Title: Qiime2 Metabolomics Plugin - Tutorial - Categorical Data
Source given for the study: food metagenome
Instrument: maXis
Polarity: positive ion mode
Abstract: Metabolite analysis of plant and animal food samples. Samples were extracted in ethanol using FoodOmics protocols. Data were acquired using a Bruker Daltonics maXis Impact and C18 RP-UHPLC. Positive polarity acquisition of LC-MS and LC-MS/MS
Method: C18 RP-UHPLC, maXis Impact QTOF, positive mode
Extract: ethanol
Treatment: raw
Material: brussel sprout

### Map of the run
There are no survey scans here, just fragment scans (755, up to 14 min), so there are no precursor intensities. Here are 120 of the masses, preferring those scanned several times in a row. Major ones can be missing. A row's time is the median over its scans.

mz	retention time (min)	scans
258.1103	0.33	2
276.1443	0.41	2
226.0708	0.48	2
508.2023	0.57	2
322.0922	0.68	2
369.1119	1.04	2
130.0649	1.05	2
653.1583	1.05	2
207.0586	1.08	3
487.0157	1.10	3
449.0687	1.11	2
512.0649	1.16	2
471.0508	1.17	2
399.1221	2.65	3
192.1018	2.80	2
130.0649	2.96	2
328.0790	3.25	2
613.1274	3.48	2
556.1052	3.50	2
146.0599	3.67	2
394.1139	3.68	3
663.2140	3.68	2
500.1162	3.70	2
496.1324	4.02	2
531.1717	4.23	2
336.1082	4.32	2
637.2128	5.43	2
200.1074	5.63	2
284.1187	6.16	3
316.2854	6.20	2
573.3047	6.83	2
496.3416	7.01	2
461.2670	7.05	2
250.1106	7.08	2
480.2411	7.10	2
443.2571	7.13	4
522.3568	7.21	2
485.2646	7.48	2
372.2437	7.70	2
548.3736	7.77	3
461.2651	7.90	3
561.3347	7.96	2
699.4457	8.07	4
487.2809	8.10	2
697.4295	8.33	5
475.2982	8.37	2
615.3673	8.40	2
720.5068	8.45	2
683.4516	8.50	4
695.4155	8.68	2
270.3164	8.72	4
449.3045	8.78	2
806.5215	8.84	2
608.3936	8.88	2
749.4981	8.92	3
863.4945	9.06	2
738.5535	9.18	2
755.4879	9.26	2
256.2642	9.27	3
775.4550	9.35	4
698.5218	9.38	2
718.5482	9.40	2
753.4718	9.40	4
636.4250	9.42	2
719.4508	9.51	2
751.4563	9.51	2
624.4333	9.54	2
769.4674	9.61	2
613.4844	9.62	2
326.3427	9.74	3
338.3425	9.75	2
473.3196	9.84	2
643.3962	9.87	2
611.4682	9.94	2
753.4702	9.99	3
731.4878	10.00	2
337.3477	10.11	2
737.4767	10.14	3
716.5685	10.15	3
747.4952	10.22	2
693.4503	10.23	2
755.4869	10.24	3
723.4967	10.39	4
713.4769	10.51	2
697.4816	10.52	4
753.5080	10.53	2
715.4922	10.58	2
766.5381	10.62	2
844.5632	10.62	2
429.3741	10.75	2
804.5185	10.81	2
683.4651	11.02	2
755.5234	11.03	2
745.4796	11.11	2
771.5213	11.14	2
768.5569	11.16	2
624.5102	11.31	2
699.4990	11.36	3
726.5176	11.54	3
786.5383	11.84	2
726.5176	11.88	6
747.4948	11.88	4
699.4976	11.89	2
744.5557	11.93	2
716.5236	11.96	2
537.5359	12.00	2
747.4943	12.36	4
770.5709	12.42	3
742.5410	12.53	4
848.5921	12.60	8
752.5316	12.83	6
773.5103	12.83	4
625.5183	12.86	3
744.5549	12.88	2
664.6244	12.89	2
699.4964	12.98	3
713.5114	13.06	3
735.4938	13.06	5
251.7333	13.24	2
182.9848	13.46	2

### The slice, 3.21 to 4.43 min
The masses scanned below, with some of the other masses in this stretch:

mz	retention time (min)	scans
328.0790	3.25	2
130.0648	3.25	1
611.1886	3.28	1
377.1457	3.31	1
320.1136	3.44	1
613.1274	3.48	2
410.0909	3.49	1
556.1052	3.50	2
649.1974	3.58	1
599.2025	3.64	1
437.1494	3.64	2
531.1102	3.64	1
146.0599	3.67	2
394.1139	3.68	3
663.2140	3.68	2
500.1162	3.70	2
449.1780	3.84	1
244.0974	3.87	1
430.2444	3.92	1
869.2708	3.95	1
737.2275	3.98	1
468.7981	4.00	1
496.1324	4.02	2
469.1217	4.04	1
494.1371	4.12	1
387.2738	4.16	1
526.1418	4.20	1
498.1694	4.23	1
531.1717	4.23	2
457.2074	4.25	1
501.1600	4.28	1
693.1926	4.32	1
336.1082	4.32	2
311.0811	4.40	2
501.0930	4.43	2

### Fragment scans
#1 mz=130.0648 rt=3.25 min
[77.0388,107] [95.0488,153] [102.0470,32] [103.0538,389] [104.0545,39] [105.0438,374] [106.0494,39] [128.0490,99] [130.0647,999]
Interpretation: Losses from the precursor: HCN to 103.0538. Tentative composition C9H8N+. This spectrum alone may not be enough to confirm it.

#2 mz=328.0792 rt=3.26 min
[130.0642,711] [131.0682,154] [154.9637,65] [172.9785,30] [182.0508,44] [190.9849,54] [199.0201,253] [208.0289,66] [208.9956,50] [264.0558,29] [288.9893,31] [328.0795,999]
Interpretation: Tentative formulas, best first: C13H18N3O3S2+ 0.33. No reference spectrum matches.

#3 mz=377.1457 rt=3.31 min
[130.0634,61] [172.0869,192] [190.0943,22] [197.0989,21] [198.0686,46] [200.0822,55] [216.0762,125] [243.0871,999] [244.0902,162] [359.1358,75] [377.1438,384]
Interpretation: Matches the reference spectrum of Riboflavin. Formula C17H20N4O6, ion [M+H]+, structure C(C(O)C(O)C(O)CO)n1c2nc(=O)[nH]c(=O)c-2nc2cc(C)c(C)cc21. Regioisomers cannot be ruled out by MS2.

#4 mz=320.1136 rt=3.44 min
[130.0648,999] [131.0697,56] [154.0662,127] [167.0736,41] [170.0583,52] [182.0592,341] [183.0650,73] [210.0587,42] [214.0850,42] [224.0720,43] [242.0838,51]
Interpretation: C16H18NO6+; most likely C16H17NO6 as [M+H]+. No structure assigned. Confidence 0.96.

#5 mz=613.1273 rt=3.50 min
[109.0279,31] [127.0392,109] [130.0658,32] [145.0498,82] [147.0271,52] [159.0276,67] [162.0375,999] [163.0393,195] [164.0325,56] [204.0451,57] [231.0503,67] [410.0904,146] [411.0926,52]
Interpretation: Tentative formulas, best first: C26H26N2NaO14+ 0.10. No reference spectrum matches.

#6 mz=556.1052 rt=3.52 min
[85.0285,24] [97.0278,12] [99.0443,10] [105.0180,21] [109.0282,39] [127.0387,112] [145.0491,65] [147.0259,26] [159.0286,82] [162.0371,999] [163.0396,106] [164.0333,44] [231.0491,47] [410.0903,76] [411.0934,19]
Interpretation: Tentative formulas, best first: C30H22NO8S+ 0.10. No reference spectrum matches.

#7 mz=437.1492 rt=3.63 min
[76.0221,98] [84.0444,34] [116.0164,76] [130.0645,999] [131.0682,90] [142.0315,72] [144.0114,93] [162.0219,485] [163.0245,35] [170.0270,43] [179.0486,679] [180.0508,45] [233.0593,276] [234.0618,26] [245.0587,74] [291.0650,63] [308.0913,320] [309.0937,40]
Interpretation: [M+H]+ of C19H24N4O6S; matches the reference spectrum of O=C(O)CNC(=O)C(CS)NC(=O)CCC(NCc1c[nH]c2ccccc12)C(=O)O.

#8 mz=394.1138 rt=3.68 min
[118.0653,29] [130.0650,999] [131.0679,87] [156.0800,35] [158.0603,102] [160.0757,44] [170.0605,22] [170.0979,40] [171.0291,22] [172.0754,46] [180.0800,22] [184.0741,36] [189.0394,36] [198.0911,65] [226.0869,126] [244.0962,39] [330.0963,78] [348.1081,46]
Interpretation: C18H20NO9+; most likely C18H19NO9 as [M+H]+. No structure assigned. Confidence 0.97.

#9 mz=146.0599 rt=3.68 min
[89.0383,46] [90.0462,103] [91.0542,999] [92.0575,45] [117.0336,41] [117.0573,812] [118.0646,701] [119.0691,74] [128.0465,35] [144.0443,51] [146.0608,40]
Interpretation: The ion is C9H8NO+. Confidence 1.00.

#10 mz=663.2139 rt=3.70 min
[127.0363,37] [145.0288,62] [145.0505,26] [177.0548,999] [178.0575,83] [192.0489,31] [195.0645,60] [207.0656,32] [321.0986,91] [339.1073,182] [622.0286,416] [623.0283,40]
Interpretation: Losses from the precursor: C12H20O10 to 339.1073. Tentatively COc1cc(C=CC(=O)OCC2OC(OC3(CO)OC(CO)C(O)C3O)C(O)C(O)C2OC2OC(CO)C(O)C(O)C2O)ccc1O or a related isomer (C28H40O19, [M+H-H2O]+). Confidence 0.51.

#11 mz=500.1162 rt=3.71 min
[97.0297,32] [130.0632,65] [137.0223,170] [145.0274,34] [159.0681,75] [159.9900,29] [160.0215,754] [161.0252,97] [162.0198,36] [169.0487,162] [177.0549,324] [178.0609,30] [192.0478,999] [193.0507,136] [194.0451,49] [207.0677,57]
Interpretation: Tentative formulas, best first: C28H22NO6S+ 0.13. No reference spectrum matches.

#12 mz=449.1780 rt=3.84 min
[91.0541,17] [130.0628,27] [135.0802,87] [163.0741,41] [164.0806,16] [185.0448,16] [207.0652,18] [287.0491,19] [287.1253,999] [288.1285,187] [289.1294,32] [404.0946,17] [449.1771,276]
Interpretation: C21H30NaO9+; most likely C21H30O9 as [M+Na]+. No structure assigned. Confidence 0.92.

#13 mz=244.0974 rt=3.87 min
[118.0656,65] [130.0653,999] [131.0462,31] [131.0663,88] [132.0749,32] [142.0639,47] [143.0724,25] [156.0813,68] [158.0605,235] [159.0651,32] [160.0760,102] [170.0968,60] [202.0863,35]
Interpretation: The ion is C14H14NO3+. Confidence 0.98.

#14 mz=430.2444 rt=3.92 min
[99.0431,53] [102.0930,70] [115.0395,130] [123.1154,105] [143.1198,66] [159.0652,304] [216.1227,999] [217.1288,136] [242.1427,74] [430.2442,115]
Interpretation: [M+H]+ of C21H35NO8, probably COC(=O)CCC(=O)OCCN1C(C)(C)CC(OC(=O)CCC(=O)OC)CC1(C)C. Confidence 0.78.
Possible structures for C21H35NO8 [M+H]+ (probability): COC(=O)CCC(=O)OCCN1C(C)(C)CC(OC(=O)CCC(=O)OC)CC1(C)C 0.78 | something else 0.22

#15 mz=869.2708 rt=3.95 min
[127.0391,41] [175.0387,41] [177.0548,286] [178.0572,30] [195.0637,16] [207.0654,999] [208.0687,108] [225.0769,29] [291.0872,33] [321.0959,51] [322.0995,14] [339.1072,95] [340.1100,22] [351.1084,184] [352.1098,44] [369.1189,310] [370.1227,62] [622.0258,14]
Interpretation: The ion is C39H49O22+. Confidence 0.94.

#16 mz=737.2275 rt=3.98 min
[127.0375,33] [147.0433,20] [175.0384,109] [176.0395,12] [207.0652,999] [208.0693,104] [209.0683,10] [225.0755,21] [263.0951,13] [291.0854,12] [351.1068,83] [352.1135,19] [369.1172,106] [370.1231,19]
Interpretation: C34H41O18+; most likely C34H42O19 as [M+H-H2O]+. No structure assigned. Confidence 0.95.
Possible structures for C34H42O19 [M+H-H2O]+ (probability): 1,2-Disinapoylgentiobiose, COc1cc(C=CC(=O)OC2OC(COC3OC(CO)C(O)C(O)C3O)C(O)C(O)C2OC(=O)C=Cc2cc(OC)c(O)c(OC)c2)cc(OC)c1O 0.06 | 3',6-Disinapoylsucrose, COc1cc(C=CC(=O)OCC2OC(OC3(CO)OC(CO)C(O)C3OC(=O)C=Cc3cc(OC)c(O)c(OC)c3)C(O)C(O)C2O)cc(OC)c1O 0.06 | COc1cc(C=CC(=O)OCC2OC(CO)(OC3OC(CO)C(O)C(OC(=O)C=Cc4cc(OC)c(O)c(OC)c4)C3O)C(O)C2O)cc(OC)c1O 0.03 | something else 0.85

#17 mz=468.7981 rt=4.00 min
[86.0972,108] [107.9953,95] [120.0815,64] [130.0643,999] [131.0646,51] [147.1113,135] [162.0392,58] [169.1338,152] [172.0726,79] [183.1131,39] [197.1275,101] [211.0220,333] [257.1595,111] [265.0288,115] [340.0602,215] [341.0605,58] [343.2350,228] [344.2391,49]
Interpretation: Low-mass fragments fit 120.0815 C8H10N+, 86.0972 C5H12N+. No confident formula. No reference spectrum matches.

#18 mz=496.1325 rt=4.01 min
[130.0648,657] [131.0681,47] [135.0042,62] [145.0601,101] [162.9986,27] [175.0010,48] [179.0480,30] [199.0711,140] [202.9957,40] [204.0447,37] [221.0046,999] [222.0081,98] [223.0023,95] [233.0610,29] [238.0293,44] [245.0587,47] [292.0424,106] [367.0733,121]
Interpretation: Low-mass fragments fit 145.0601 C5H9N2O3+, 130.0648 C9H8N+. No confident formula. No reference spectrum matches.

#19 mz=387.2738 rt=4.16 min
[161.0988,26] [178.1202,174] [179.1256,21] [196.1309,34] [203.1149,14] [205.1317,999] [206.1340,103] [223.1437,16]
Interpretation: The ion is C20H36N4NaO2+. Confidence 0.98.

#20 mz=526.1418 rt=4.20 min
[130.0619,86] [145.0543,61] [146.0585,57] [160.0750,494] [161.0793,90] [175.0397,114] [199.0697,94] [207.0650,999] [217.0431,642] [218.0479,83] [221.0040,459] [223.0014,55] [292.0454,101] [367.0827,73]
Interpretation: No confident formula. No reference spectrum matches.

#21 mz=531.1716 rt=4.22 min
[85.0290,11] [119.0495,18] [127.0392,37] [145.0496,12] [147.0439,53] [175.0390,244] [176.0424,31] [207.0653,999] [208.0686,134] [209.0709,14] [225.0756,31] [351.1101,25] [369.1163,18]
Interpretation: The ion is C23H31O14+. Confidence 1.00.

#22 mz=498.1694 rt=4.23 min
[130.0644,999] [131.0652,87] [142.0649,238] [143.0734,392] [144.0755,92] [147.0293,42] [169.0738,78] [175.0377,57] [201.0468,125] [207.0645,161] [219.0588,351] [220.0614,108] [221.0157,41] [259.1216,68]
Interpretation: Tentative composition C25H28N3O6S+. Confidence 0.77.

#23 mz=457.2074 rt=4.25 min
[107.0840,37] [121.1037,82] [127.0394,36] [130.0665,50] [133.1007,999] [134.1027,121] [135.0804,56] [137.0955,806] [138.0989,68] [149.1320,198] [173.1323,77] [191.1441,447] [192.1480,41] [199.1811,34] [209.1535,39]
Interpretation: The ion is C22H33O10+. Confidence 0.98. Likely class: Fatty Acyls.

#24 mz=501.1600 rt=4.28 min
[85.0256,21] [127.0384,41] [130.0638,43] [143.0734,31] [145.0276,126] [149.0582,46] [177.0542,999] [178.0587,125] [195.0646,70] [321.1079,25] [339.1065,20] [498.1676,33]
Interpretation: Losses from the precursor: C12H20O10 to 177.0542. C22H29O13+; most likely C22H30O14 as [M+H-H2O]+. No structure assigned. Confidence 0.87.
Possible structures for C22H30O14 [M+H-H2O]+ (probability): Sibiricose A5, COc1cc(C=CC(=O)OC2C(O)C(CO)OC2(CO)OC2OC(CO)C(O)C(O)C2O)ccc1O 0.08 | Arillatose B, COc1cc(C=CC(=O)OCC2OC(OC3(CO)OC(CO)C(O)C3O)C(O)C(O)C2O)ccc1O 0.06 | something else 0.86

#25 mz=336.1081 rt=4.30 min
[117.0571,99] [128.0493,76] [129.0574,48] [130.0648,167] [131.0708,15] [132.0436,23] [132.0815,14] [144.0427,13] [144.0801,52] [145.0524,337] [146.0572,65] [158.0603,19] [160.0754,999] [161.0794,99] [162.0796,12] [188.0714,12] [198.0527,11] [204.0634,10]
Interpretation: Losses from the precursor: C6H8O6 to 160.0754. Tentatively COn1cc(CC2(O)C(=O)OC3C(O)COC32O)c2ccccc21 or a related isomer (C16H17NO7, [M+H]+). Confidence 0.53.

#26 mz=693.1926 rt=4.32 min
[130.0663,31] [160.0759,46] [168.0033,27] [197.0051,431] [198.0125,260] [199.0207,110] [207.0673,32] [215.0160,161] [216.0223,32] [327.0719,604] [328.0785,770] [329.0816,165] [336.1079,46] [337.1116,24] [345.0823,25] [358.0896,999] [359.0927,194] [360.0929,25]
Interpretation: Comes out with scan 25, and the two masses fit one molecule, C16H17NO7, as [M+H]+ there and [2M+Na]+ here. So this ion is probably C32H34N2NaO14+.

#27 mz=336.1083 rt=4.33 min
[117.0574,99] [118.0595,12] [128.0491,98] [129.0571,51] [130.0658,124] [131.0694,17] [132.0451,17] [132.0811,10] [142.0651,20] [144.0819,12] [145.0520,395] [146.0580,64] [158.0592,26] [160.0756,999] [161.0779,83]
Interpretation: Losses from the precursor: C6H8O6 to 160.0756. Tentatively COn1cc(CC2(O)C(=O)OC3C(O)COC32O)c2ccccc21 or a related isomer (C16H17NO7, [M+H]+). Confidence 0.53.

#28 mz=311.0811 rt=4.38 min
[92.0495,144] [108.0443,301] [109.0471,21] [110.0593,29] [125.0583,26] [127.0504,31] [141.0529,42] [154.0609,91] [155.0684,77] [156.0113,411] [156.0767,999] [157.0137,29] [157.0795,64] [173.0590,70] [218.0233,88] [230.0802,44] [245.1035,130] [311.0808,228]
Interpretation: [M+H]+ of C12H14N4O4S, probably Sulfadimethoxine, COc1cc(NS(=O)(=O)c2ccc(N)cc2)nc(OC)n1. Confidence 0.79. Likely class: Benzene and substituted derivatives.
Possible structures for C12H14N4O4S [M+H]+ (probability): Sulfadimethoxine, COc1cc(NS(=O)(=O)c2ccc(N)cc2)nc(OC)n1 0.79 | sulphamoprine, COc1cc(OC)nc(NS(=O)(=O)c2ccc(N)cc2)n1 0.09 | Sulfadoxine, COc1ncnc(NS(=O)(=O)c2ccc(N)cc2)c1OC 0.05 | something else 0.07

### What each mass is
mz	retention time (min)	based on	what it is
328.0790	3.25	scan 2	unlabelled
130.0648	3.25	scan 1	tentatively C9H8N+
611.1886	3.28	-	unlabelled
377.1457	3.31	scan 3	putatively Riboflavin, C17H20N4O6 [M+H]+
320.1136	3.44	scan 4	probably C16H17NO6 [M+H]+
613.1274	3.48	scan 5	unlabelled
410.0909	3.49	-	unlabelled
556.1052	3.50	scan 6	unlabelled
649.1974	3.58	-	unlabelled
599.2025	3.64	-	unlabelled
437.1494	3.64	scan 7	putatively O=C(O)CNC(=O)C(CS)NC(=O)CCC(NCc1c[nH]c2ccccc12)C(=O)O, C19H24N4O6S [M+H]+
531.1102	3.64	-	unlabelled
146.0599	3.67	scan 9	C9H8NO+
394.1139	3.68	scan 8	probably C18H19NO9 [M+H]+
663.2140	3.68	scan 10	tentatively COc1cc(C=CC(=O)OCC2OC(OC3(CO)OC(CO)C(O)C3O)C(O)C(O)C2OC2OC(CO)C(O)C(O)C2O)ccc1O or an isomer, C28H40O19 [M+H-H2O]+
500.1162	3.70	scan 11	unlabelled
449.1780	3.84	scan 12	probably C21H30O9 [M+Na]+
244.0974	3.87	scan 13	C14H14NO3+
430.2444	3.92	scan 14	likely COC(=O)CCC(=O)OCCN1C(C)(C)CC(OC(=O)CCC(=O)OC)CC1(C)C, C21H35NO8 [M+H]+, usually a lab contaminant
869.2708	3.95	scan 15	C39H49O22+
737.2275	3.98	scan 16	probably C34H42O19 [M+H-H2O]+
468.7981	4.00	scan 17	unlabelled
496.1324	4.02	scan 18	unlabelled
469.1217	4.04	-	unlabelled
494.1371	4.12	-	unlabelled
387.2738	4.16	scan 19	C20H36N4NaO2+
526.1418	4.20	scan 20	unlabelled
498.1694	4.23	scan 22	tentatively C25H28N3O6S+
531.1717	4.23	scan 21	C23H31O14+
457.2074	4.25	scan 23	C22H33O10+
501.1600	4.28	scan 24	probably C22H30O14 [M+H-H2O]+
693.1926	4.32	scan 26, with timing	probably [2M+Na]+ of the molecule that gives 336.1082 (tentatively COn1cc(CC2(O)C(=O)OC3C(O)COC32O)c2ccccc21 or an isomer)
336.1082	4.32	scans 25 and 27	tentatively COn1cc(CC2(O)C(=O)OC3C(O)COC32O)c2ccccc21 or an isomer, C16H17NO7 [M+H]+
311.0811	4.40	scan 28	likely Sulfadimethoxine, C12H14N4O4S [M+H]+, often an added standard
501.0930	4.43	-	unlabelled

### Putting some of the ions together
- At 4.32 min, 2 masses probably come from one molecule, tentatively COn1cc(CC2(O)C(=O)OC3C(O)COC32O)c2ccccc21 or an isomer (C16H17NO7): 336.1082 [M+H]+ and 693.1926 [2M+Na]+.